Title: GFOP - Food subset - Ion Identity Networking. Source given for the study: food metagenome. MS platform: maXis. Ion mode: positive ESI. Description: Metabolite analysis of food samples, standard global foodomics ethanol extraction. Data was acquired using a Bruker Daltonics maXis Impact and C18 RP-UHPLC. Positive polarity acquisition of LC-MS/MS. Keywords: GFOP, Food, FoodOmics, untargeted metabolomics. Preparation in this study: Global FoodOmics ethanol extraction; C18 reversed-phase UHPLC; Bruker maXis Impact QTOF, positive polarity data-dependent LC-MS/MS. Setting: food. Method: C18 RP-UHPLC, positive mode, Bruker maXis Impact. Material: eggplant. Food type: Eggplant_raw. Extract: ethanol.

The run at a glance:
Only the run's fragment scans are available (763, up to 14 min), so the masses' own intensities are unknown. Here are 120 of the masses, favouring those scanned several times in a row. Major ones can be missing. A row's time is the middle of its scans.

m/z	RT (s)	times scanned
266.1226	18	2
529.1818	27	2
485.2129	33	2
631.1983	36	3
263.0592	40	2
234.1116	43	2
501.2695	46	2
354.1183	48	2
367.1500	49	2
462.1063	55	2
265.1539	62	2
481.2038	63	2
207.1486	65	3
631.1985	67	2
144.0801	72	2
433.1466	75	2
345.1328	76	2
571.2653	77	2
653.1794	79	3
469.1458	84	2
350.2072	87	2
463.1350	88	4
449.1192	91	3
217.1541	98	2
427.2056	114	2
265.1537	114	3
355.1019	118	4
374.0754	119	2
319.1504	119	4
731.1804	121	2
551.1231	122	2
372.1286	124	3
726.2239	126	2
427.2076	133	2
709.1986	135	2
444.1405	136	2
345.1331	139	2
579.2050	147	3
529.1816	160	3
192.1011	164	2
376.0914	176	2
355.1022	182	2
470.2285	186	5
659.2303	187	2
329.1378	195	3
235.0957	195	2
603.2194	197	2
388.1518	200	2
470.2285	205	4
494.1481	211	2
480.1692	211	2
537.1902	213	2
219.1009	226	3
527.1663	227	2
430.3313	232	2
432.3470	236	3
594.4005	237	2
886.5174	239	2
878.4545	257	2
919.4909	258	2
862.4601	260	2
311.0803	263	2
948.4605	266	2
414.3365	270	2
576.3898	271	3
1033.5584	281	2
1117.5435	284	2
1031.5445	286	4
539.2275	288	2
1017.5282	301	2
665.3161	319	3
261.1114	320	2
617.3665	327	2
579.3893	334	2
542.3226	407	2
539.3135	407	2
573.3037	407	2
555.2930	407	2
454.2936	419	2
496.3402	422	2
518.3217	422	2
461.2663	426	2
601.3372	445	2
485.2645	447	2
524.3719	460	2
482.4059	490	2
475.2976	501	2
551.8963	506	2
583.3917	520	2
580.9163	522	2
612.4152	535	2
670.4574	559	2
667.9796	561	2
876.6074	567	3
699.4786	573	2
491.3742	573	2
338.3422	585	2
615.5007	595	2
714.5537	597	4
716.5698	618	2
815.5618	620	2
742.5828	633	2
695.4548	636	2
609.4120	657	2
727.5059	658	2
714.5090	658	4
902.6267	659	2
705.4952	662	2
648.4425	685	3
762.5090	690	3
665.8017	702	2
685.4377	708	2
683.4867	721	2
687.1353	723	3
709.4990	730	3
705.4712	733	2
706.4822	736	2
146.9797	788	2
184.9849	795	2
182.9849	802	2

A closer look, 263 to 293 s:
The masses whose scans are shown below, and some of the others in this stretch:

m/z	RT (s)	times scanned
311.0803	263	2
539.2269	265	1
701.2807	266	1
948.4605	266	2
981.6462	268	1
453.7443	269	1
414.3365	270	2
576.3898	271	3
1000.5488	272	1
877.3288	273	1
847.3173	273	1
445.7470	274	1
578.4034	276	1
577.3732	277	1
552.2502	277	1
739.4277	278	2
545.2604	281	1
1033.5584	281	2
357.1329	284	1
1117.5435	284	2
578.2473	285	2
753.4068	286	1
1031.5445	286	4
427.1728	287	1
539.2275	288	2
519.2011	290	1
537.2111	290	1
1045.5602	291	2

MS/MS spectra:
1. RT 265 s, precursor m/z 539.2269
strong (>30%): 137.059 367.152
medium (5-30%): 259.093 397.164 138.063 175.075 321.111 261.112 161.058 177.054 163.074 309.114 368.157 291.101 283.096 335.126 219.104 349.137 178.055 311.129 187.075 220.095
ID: Tentative composition C30H35O9+.
Peak assignments:
  137.059: C8H9O2+
  161.058: C10H9O2+
  163.074: C10H11O2+
  175.075: C11H11O2+
  177.054: C10H9O3+
  187.075: C12H11O2+
  219.104: C13H15O3+
  261.112: C15H17O4+
  283.096: C17H15O4+
  291.101: C19H15O3+
  311.129: C19H19O4+
  321.111: C20H17O4+
  335.126: C21H19O4+
  367.152: C22H23O5+
  397.164: C23H25O6+
Chance of each structure for C30H34O9 [M+H]+:
  Spathulatol, COc1cc(C2Oc3c(OC)cc4c(c3C2CO)C(c2ccc(O)c(OC)c2)C(CO)C(CO)C4)ccc1O, p=0.23
  other, p=0.77

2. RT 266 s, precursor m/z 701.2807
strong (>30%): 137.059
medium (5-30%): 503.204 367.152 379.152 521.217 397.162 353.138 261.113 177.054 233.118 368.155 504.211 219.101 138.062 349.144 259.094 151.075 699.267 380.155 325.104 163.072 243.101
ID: Tentative composition C36H45O14+.
Peak assignments:
  137.059: C8H9O2+
  151.075: C9H11O2+
  177.054: C10H9O3+
  219.101: C13H15O3+
  233.118: C14H17O3+
  243.101: C15H15O3+
  259.094: C15H15O4+
  261.113: C15H17O4+
  349.144: C22H21O4+
  353.138: C21H21O5+
  367.152: C22H23O5+
  397.162: C23H25O6+
  503.204: C30H31O7+
  521.217: C30H33O8+

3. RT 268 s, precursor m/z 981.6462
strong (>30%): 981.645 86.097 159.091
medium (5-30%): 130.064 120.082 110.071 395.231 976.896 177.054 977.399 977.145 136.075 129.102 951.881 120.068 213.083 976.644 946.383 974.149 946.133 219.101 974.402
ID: By mass alone: 86.097 C5H12N+. Often a marker: 86.097 (leucine or isoleucine immonium); isomers are possible.

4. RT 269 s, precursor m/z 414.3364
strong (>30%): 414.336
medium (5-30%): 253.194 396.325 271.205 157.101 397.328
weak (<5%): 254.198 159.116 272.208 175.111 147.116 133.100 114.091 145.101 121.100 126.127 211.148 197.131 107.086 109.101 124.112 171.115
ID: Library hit: Solasodine; C27H43NO2; [M+H]+; CC1CCC2(NC1)OC1CC3C4CC=C5CC(O)CCC5(C)C4CCC3(C)C1C2C. Belongs to Lipids and lipid-like molecules / Steroids and steroid derivatives.
Peak assignments:
  107.086: C8H11+
  109.101: C8H13+
  114.091: C6H12NO+
  121.100: C9H13+
  124.112: C8H14N+
  126.127: C8H16N+
  133.100: C10H13+
  145.101: C11H13+
  147.116: C11H15+
  157.101: C12H13+
  159.116: C12H15+
  171.115: C13H15+
  175.111: C12H15O+
  197.131: C15H17+
  211.148: C16H19+
  253.194: C19H25+
  271.205: C19H27O+
  396.325: C27H42NO+
  414.336: C27H44NO2+ (precursor)

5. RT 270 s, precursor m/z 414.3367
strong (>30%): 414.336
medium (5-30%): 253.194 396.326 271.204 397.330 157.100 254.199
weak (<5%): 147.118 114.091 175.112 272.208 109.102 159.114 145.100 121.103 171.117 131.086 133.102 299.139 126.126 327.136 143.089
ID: Level 3: C27H43NO2 | [M+H]+ | Solasodine or isomer | CC1CCC2(NC1)OC1CC3C4CC=C5CC(O)CCC5(C)C4CCC3(C)C1C2C. Class: Lipids and lipid-like molecules > Steroids and steroid derivatives.
Peak assignments:
  109.102: C8H13+
  114.091: C6H12NO+
  121.103: C9H13+
  126.126: C8H16N+
  131.086: C10H11+
  133.102: C10H13+
  145.100: C11H13+
  147.118: C11H15+
  157.100: C12H13+
  171.117: C13H15+
  175.112: C12H15O+
  253.194: C19H25+
  271.204: C19H27O+
  396.326: C27H42NO+
  414.336: C27H44NO2+ (precursor)

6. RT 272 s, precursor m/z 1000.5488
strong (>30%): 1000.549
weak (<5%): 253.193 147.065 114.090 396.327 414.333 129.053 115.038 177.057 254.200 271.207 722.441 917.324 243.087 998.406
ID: [M+H]+ of C50H81NO19; a weak lead is CC1CCC2(NC1)OC1CC3C4CC=C5CC(OC6OC(CO)C(OC7OC(C)C(O)C(O)C7OC7OCC(O)C(O)C7O)C(O)C6OC6OC(C)C(O)C(O)C6O)CCC5(C)C4CCC3(C)C1C2C or something close to it. Class: Steroids and steroid derivatives.
Peak assignments:
  114.090: C6H12NO+
  115.038: C5H7O3+
  129.053: C6H9O3+
  147.065: C6H11O4+
  243.087: C11H15O6+
  253.193: C19H25+
  271.207: C19H27O+
  396.327: C27H42NO+
  722.441: C39H64NO11+
  1000.549: C50H82NO19+ (precursor)
Chance of each structure for C50H81NO19 [M+H]+:
  CC1CCC2(NC1)OC1CC3C4CC=C5CC(OC6OC(CO)C(OC7OC(C)C(O)C(O)C7OC7OCC(O)C(O)C7O)C(O)C6OC6OC(C)C(O)C(O)C6O)CCC5(C)C4CCC3(C)C1C2C, p=0.10
  CC1CCC2(NC1)OC1CC3C4CC=C5CC(OC6OC(CO)C(OC7OC(C)C(O)C(O)C7O)C(OC7OCC(O)C(O)C7O)C6OC6OC(C)C(O)C(O)C6O)CCC5(C)C4CCC3(C)C1C2C, p=0.04
  other, p=0.86

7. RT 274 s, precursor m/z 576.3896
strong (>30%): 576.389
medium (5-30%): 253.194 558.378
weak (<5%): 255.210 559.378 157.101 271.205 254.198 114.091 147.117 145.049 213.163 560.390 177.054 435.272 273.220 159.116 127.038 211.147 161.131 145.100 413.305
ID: [M+H]+ of C33H53NO7; a weak lead is 3beta-{O-glucopyranosyloxy}-22alphaN-spirosol-5-ene, CC1CCC2(NC1)OC1CC3C4CC=C5CC(OC6OC(CO)C(O)C(O)C6O)CCC5(C)C4CCC3(C)C1C2C or something close to it. Class: Steroids and steroid derivatives.
Peak assignments:
  114.091: C6H12NO+
  127.038: C6H7O3+
  145.049: C6H9O4+
  145.100: C11H13+
  147.117: C11H15+
  157.101: C12H13+
  159.116: C12H15+
  161.131: C12H17+
  177.054: C10H9O3+
  211.147: C16H19+
  213.163: C16H21+
  253.194: C19H25+
  255.210: C19H27+
  271.205: C19H27O+
  273.220: C19H29O+
  413.305: C27H41O3+
  435.272: C25H39O6+
  558.378: C33H52NO6+
  576.389: C33H54NO7+ (precursor)

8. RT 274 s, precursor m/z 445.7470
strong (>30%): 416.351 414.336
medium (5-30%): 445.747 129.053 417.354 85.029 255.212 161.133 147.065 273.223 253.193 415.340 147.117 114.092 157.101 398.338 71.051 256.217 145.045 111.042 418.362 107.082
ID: By mass alone: 85.029 C4H5O2+, 71.051 C4H7O+.

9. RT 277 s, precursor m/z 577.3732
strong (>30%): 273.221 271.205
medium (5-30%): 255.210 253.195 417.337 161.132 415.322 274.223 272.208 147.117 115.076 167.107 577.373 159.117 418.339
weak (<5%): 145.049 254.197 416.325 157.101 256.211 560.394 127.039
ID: Composition C33H53O8+; not identified further.
Peak assignments:
  115.076: C6H11O2+
  145.049: C6H9O4+
  147.117: C11H15+
  159.117: C12H15+
  161.132: C12H17+
  167.107: C10H15O2+
  253.195: C19H25+
  255.210: C19H27+
  271.205: C19H27O+
  273.221: C19H29O+
  415.322: C27H43O3+
  417.337: C27H45O3+
  577.373: C33H53O8+ (precursor)

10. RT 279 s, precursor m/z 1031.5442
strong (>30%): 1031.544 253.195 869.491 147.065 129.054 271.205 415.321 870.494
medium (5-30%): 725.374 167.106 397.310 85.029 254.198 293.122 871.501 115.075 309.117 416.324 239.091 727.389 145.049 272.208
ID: Composition C51H83O21+; not identified further. Class: Steroids and steroid derivatives.
Peak assignments:
  85.029: C4H5O2+
  115.075: C6H11O2+
  129.054: C6H9O3+
  145.049: C6H9O4+
  147.065: C6H11O4+
  167.106: C10H15O2+
  239.091: C12H15O5+
  253.195: C19H25+
  271.205: C19H27O+
  293.122: C12H21O8+
  309.117: C12H21O9+
  397.310: C27H41O2+
  415.321: C27H43O3+
  1031.544: C51H83O21+ (precursor)

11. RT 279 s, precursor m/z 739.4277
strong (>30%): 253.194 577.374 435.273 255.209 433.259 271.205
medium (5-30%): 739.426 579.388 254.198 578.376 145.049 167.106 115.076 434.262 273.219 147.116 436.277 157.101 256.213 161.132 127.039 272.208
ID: [M+H-H2O]+ of C39H64O14; a weak lead is CC(CCC1(O)OC2CC3C4CC=C5CC(OC6OC(CO)C(O)C(O)C6O)CCC5(C)C4CCC3(C)C2C1C)COC1OC(CO)C(O)C(O)C1O or something close to it. Class: Steroids and steroid derivatives.
Peak assignments:
  115.076: C6H11O2+
  127.039: C6H7O3+
  145.049: C6H9O4+
  147.116: C11H15+
  157.101: C12H13+
  161.132: C12H17+
  167.106: C10H15O2+
  253.194: C19H25+
  255.209: C19H27+
  271.205: C19H27O+
  273.219: C19H29O+
  433.259: C25H37O6+
  435.273: C25H39O6+
  577.374: C33H53O8+
  579.388: C33H55O8+
  739.426: C39H63O13+ (precursor)
Chance of each structure:
  CC(CCC1(O)OC2CC3C4CC=C5CC(OC6OC(CO)C(O)C(O)C6O)CCC5(C)C4CCC3(C)C2C1C)COC1OC(CO)C(O)C(O)C1O as [M+H-H2O]+, p=0.13
  Funkioside C, CC1CCC2(OC1)OC1CC3C4CC=C5CC(OC6OC(CO)C(OC7OC(CO)C(O)C(O)C7O)C(O)C6O)CCC5(C)C4CCC3(C)C1C2C as [M+H]+, p=0.13
  Melongoside F, CC1CCC2(OC1)OC1CC3C4CC=C5CC(OC6OC(CO)C(O)C(O)C6OC6OC(CO)C(O)C(O)C6O)CCC5(C)C4CCC3(C)C1C2C as [M+H]+, p=0.07
  CC1CCC2(OC1)OC1CC3C4CC=C5CC(OC6OC(CO)C(O)C(OC7OC(CO)C(O)C(O)C7O)C6O)CCC5(C)C4CCC3(C)C1C2C as [M+H]+, p=0.04
  other, p=0.63

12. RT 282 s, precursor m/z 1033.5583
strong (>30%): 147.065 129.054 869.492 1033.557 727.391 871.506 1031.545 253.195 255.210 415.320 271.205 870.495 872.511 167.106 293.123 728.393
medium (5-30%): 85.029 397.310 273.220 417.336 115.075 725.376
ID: [M+H-H2O]+ of C51H86O22; a weak lead is CC(CCC1(O)OC2CC3C4CCC5CC(OC6OC(CO)C(OC7OC(C)C(O)C(O)C7O)C(O)C6OC6OC(C)C(O)C(O)C6O)CCC5(C)C4CCC3(C)C2C1C)COC1OC(CO)C(O)C(O)C1O or something close to it. Class: Steroids and steroid derivatives.
Peak assignments:
  85.029: C4H5O2+
  115.075: C6H11O2+
  129.054: C6H9O3+
  147.065: C6H11O4+
  167.106: C10H15O2+
  253.195: C19H25+
  255.210: C19H27+
  271.205: C19H27O+
  273.220: C19H29O+
  293.123: C12H21O8+
  397.310: C27H41O2+
  415.320: C27H43O3+
  417.336: C27H45O3+
  871.506: C45H75O16+
  1033.557: C51H85O21+ (precursor)

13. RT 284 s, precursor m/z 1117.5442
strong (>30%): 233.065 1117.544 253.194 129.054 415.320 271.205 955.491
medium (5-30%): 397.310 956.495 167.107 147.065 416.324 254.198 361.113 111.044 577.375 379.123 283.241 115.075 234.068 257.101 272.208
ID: Composition C52H86NaO24+; not identified further. Another ion of the same compound would help confirm this.
Peak assignments:
  111.044: C6H7O2+
  115.075: C6H11O2+
  129.054: C6H9O3+
  147.065: C6H11O4+
  167.107: C10H15O2+
  1117.544: C52H86NaO24+ (precursor)

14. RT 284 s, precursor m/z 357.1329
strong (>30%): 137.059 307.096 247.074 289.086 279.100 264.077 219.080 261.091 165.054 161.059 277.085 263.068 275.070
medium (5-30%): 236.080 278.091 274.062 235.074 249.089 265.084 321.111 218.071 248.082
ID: Composition C20H21O6+; not identified further.
Peak assignments:
  137.059: C8H9O2+
  161.059: C10H9O2+
  165.054: C9H9O3+
  219.080: C16H11O+
  235.074: C16H11O2+
  247.074: C17H11O2+
  249.089: C17H13O2+
  261.091: C18H13O2+
  263.068: C17H11O3+
  265.084: C17H13O3+
  275.070: C18H11O3+
  277.085: C18H13O3+
  279.100: C18H15O3+
  289.086: C19H13O3+
  307.096: C19H15O4+
  321.111: C20H17O4+

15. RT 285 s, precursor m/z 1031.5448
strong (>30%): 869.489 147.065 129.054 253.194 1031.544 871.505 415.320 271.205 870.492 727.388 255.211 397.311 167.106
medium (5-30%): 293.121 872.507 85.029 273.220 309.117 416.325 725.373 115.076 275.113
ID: Composition C51H83O21+; not identified further. Class: Steroids and steroid derivatives.
Peak assignments:
  85.029: C4H5O2+
  115.076: C6H11O2+
  129.054: C6H9O3+
  147.065: C6H11O4+
  167.106: C10H15O2+
  253.194: C19H25+
  255.211: C19H27+
  271.205: C19H27O+
  273.220: C19H29O+
  275.113: C12H19O7+
  293.121: C12H21O8+
  309.117: C12H21O9+
  397.311: C27H41O2+
  415.320: C27H43O3+
  869.489: C45H73O16+
  1031.544: C51H83O21+ (precursor)

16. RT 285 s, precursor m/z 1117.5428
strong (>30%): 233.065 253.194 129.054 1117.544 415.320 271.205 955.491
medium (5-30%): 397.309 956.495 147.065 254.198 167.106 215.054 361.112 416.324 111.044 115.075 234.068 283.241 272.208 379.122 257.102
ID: Likely formula C54H84O24 ([M+H]+, ion C54H85O24+). Class: Steroids and steroid derivatives.
Peak assignments:
  111.044: C6H7O2+
  115.075: C6H11O2+
  129.054: C6H9O3+
  147.065: C6H11O4+
  167.106: C10H15O2+
  215.054: C9H11O6+
  233.065: C9H13O7+
  253.194: C19H25+
  257.102: C12H17O6+
  271.205: C19H27O+
  283.241: C21H31+
  361.112: C15H21O10+
  379.122: C15H23O11+
  397.309: C27H41O2+
  415.320: C27H43O3+
  955.491: C48H75O19+
  1117.544: C54H85O24+ (precursor)

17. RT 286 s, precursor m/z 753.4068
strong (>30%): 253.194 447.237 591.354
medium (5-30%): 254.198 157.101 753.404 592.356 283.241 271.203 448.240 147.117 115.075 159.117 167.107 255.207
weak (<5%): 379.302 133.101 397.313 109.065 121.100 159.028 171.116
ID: Likely formula C39H60O14 ([M+H]+, ion C39H61O14+). Class: Steroids and steroid derivatives.
Peak assignments:
  115.075: C6H11O2+
  133.101: C10H13+
  147.117: C11H15+
  157.101: C12H13+
  159.117: C12H15+
  167.107: C10H15O2+
  253.194: C19H25+
  271.203: C19H27O+
  283.241: C21H31+
  397.313: C27H41O2+
  447.237: C25H35O7+
  591.354: C33H51O9+
  753.404: C39H61O14+ (precursor)

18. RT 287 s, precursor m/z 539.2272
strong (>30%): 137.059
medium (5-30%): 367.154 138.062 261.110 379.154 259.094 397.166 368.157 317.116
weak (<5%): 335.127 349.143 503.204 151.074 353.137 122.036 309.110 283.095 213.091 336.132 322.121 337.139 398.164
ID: Likely formula C30H34O9 ([M+H]+, ion C30H35O9+).
Peak assignments:
  137.059: C8H9O2+
  259.094: C15H15O4+
  261.110: C15H17O4+
  317.116: C21H17O3+
  335.127: C21H19O4+
  349.143: C22H21O4+
  367.154: C22H23O5+
  379.154: C23H23O5+
  397.166: C23H25O6+
Chance of each structure for C30H34O9 [M+H]+:
  COc1cc(CC(CO)c2cc(CC3COC(=O)C3Cc3ccc(O)c(OC)c3)cc(OC)c2O)ccc1O (in silico), p=0.06
  Spathulatol, COc1cc(C2Oc3c(OC)cc4c(c3C2CO)C(c2ccc(O)c(OC)c2)C(CO)C(CO)C4)ccc1O, p=0.05
  other, p=0.89

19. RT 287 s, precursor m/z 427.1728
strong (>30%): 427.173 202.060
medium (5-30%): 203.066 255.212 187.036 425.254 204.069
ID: Tentative composition C22H28NaO7+.
Peak assignments:
  187.036: C9H8NaO3+
  255.212: C19H27+
  427.173: C22H28NaO7+ (precursor)
Chance of each structure for C22H28O7 [M+Na]+:
  C=CCc1cc(O)c(OC(C)C(O)c2cc(OC)c(OC)c(OC)c2)c(OC)c1 (in silico), p=0.12
  C=Cc1cc(OC)c(OC(C)C(O)c2cc(OC)c(OC)c(OC)c2)c(OC)c1, p=0.08
  other, p=0.80

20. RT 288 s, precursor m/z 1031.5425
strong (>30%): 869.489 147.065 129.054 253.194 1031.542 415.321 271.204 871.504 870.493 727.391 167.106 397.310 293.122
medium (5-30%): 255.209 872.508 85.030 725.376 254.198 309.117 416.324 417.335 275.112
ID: Composition C51H83O21+; not identified further. Class: Steroids and steroid derivatives.
Peak assignments:
  85.030: C4H5O2+
  129.054: C6H9O3+
  147.065: C6H11O4+
  167.106: C10H15O2+
  253.194: C19H25+
  255.209: C19H27+
  271.204: C19H27O+
  275.112: C12H19O7+
  293.122: C12H21O8+
  309.117: C12H21O9+
  397.310: C27H41O2+
  415.321: C27H43O3+
  417.335: C27H45O3+
  869.489: C45H73O16+
  1031.542: C51H83O21+ (precursor)

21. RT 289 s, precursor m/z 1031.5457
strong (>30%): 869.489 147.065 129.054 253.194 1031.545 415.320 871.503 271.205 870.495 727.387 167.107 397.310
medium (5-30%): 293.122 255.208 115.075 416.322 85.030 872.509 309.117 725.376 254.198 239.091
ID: Composition C51H83O21+; not identified further. Class: Steroids and steroid derivatives.
Peak assignments:
  85.030: C4H5O2+
  115.075: C6H11O2+
  129.054: C6H9O3+
  147.065: C6H11O4+
  167.107: C10H15O2+
  239.091: C12H15O5+
  253.194: C19H25+
  255.208: C19H27+
  271.205: C19H27O+
  293.122: C12H21O8+
  309.117: C12H21O9+
  397.310: C27H41O2+
  415.320: C27H43O3+
  869.489: C45H73O16+
  1031.545: C51H83O21+ (precursor)

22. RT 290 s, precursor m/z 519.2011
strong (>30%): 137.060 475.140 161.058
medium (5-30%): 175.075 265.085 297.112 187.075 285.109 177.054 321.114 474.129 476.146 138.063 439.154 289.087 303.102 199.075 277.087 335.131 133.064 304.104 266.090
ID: Tentative composition C30H31O8+.
Peak assignments:
  133.064: C9H9O+
  137.060: C8H9O2+
  161.058: C10H9O2+
  175.075: C11H11O2+
  177.054: C10H9O3+
  187.075: C12H11O2+
  199.075: C13H11O2+
  265.085: C17H13O3+
  277.087: C18H13O3+
  285.109: C17H17O4+
  289.087: C19H13O3+
  297.112: C18H17O4+
  303.102: C20H15O3+
  321.114: C20H17O4+
  335.131: C21H19O4+
  439.154: C28H23O5+
  475.140: C27H23O8+

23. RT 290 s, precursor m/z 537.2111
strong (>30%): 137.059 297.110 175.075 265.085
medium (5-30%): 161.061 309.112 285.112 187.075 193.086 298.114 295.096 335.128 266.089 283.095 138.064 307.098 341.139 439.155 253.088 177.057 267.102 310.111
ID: Likely formula C30H32O9 ([M+H]+, ion C30H33O9+).
Peak assignments:
  137.059: C8H9O2+
  161.061: C10H9O2+
  175.075: C11H11O2+
  187.075: C12H11O2+
  193.086: C11H13O3+
  253.088: C16H13O3+
  265.085: C17H13O3+
  267.102: C17H15O3+
  283.095: C17H15O4+
  285.112: C17H17O4+
  295.096: C18H15O4+
  297.110: C18H17O4+
  307.098: C19H15O4+
  309.112: C19H17O4+
  335.128: C21H19O4+
  341.139: C20H21O5+
  439.155: C28H23O5+
Chance of each structure:
  COc1cc(C2Oc3c(OC)cc(C4Oc5c(OC)cc(C=CCO)cc5C4CO)cc3C2CO)ccc1O as [M+H]+, p=0.13
  COc1cc(C(O)C(CO)Oc2ccc(C3Oc4c(OC)cc(C=CCO)cc4C3CO)cc2OC)ccc1O as [M+H-H2O]+, p=0.08
  other, p=0.79

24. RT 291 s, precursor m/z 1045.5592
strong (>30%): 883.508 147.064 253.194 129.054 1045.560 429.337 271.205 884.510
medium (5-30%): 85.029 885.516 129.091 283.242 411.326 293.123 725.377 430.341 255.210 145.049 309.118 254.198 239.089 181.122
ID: Composition C52H85O21+; not identified further. Class: Steroids and steroid derivatives.
Peak assignments:
  85.029: C4H5O2+
  129.054: C6H9O3+
  129.091: C7H13O2+
  145.049: C6H9O4+
  147.064: C6H11O4+
  181.122: C11H17O2+
  239.089: C12H15O5+
  253.194: C19H25+
  255.210: C19H27+
  271.205: C19H27O+
  283.242: C21H31+
  293.123: C12H21O8+
  309.118: C12H21O9+
  411.326: C28H43O2+
  429.337: C28H45O3+
  1045.560: C52H85O21+ (precursor)

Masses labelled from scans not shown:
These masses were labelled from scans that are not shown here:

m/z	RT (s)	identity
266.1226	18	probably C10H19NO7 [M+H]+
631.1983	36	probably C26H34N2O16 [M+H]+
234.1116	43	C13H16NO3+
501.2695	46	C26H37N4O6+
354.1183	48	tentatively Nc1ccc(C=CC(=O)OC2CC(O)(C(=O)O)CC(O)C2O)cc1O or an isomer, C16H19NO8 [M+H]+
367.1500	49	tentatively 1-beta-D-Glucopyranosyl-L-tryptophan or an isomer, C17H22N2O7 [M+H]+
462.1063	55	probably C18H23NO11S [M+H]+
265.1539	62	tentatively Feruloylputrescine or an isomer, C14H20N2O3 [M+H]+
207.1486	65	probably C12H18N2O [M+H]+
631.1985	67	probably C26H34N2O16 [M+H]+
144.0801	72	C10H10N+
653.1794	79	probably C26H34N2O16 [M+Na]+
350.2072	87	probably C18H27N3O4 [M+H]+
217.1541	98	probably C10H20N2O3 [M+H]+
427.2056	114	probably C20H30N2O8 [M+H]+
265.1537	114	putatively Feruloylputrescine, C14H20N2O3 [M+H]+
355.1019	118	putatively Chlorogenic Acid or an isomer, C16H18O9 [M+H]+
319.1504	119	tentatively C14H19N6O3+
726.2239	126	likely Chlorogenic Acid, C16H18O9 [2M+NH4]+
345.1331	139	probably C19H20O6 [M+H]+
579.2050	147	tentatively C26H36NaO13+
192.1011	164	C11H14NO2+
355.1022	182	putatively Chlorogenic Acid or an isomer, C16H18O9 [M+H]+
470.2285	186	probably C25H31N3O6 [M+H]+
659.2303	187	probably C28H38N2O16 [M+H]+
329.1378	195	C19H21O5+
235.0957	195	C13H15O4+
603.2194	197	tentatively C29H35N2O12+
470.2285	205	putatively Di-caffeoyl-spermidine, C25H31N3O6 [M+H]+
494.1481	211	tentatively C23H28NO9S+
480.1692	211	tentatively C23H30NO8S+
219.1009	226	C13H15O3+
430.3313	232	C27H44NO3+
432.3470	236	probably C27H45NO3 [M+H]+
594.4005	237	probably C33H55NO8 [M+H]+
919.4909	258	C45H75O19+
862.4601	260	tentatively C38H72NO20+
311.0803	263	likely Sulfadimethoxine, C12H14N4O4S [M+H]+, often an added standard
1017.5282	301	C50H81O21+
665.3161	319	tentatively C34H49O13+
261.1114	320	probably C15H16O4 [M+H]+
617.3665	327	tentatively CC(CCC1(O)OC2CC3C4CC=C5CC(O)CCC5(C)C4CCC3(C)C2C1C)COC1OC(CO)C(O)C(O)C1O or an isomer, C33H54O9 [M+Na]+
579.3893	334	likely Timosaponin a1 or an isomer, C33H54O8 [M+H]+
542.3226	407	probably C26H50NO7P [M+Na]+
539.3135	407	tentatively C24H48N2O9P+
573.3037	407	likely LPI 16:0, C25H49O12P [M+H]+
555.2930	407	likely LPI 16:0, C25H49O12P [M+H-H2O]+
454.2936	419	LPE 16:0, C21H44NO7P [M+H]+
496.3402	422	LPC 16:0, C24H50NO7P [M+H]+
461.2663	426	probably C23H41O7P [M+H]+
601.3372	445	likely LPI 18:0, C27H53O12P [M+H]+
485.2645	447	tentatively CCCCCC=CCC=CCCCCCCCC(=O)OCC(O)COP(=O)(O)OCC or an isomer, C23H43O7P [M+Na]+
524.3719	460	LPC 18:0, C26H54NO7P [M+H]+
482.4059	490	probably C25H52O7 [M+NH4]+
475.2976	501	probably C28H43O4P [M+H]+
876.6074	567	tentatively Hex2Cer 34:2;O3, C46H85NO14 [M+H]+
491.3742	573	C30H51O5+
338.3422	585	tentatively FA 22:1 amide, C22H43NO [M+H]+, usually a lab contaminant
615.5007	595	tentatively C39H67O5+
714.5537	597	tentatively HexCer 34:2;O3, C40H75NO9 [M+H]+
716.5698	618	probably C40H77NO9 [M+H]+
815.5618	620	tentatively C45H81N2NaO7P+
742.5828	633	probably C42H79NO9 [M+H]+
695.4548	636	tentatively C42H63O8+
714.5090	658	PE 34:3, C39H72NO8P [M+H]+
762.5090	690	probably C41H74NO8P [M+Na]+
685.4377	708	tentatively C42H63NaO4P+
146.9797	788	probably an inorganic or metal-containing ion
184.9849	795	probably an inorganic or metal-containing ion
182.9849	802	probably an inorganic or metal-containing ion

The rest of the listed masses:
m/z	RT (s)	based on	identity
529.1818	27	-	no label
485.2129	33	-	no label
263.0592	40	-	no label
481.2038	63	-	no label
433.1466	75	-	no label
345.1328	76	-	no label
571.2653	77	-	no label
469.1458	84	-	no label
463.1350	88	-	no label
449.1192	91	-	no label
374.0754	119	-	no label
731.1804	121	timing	probably [2M+Na]+ of the molecule that gives 355.1019 (putatively Chlorogenic Acid or an isomer)
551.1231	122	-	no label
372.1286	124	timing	probably [M+NH4]+ of the molecule that gives 726.2239 (likely Chlorogenic Acid)
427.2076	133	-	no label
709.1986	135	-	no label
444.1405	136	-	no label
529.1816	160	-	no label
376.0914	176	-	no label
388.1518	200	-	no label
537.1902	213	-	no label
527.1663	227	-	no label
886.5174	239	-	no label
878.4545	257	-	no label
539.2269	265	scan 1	tentatively C30H35O9+
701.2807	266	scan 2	tentatively C36H45O14+
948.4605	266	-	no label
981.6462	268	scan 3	no label
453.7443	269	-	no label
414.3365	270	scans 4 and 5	putatively Solasodine, C27H43NO2 [M+H]+
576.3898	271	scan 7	tentatively 3beta-{O-glucopyranosyloxy}-22alphaN-spirosol-5-ene or an isomer, C33H53NO7 [M+H]+
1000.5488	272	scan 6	tentatively CC1CCC2(NC1)OC1CC3C4CC=C5CC(OC6OC(CO)C(OC7OC(C)C(O)C(O)C7OC7OCC(O)C(O)C7O)C(O)C6OC6OC(C)C(O)C(O)C6O)CCC5(C)C4CCC3(C)C1C2C or an isomer, C50H81NO19 [M+H]+
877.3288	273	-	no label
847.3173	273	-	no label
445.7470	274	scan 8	no label
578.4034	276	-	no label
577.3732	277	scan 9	C33H53O8+
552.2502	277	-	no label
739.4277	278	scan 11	tentatively CC(CCC1(O)OC2CC3C4CC=C5CC(OC6OC(CO)C(O)C(O)C6O)CCC5(C)C4CCC3(C)C2C1C)COC1OC(CO)C(O)C(O)C1O or an isomer, C39H64O14 [M+H-H2O]+
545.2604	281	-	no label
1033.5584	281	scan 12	tentatively CC(CCC1(O)OC2CC3C4CCC5CC(OC6OC(CO)C(OC7OC(C)C(O)C(O)C7O)C(O)C6OC6OC(C)C(O)C(O)C6O)CCC5(C)C4CCC3(C)C2C1C)COC1OC(CO)C(O)C(O)C1O or an isomer, C51H86O22 [M+H-H2O]+
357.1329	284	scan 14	C20H21O6+
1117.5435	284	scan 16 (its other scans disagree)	probably C54H84O24 [M+H]+
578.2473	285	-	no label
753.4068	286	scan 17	probably C39H60O14 [M+H]+
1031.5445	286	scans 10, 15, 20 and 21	C51H83O21+
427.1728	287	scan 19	tentatively C22H28NaO7+
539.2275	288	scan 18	probably C30H34O9 [M+H]+
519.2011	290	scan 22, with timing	probably [M+H-H2O]+ of the molecule that gives 537.2111 (C30H32O9)
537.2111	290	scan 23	probably C30H32O9 [M+H]+
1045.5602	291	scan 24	C52H85O21+
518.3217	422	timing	probably [M+Na]+ of the molecule that gives 496.3402 (LPC 16:0)
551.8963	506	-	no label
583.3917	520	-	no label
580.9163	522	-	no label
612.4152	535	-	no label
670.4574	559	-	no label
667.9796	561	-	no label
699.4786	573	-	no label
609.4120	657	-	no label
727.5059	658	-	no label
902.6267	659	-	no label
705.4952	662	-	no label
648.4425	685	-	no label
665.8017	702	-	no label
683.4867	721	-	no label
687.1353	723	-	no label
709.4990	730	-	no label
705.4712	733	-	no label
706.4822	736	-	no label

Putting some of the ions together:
- At 118 s, 2 masses probably come from one molecule, putatively Chlorogenic Acid or an isomer (C16H18O9): 355.1019 [M+H]+ and 731.1804 [2M+Na]+.
- At 126 s, 2 masses probably come from one molecule, likely Chlorogenic Acid (C16H18O9): 726.2239 [2M+NH4]+ and 372.1286 [M+NH4]+.
- At 290 s, 2 masses probably come from one molecule, C30H32O9: 537.2111 [M+H]+ and 519.2011 [M+H-H2O]+.
- At 422 s, 2 masses probably come from one molecule, LPC 16:0 (C24H50NO7P): 496.3402 [M+H]+ and 518.3217 [M+Na]+.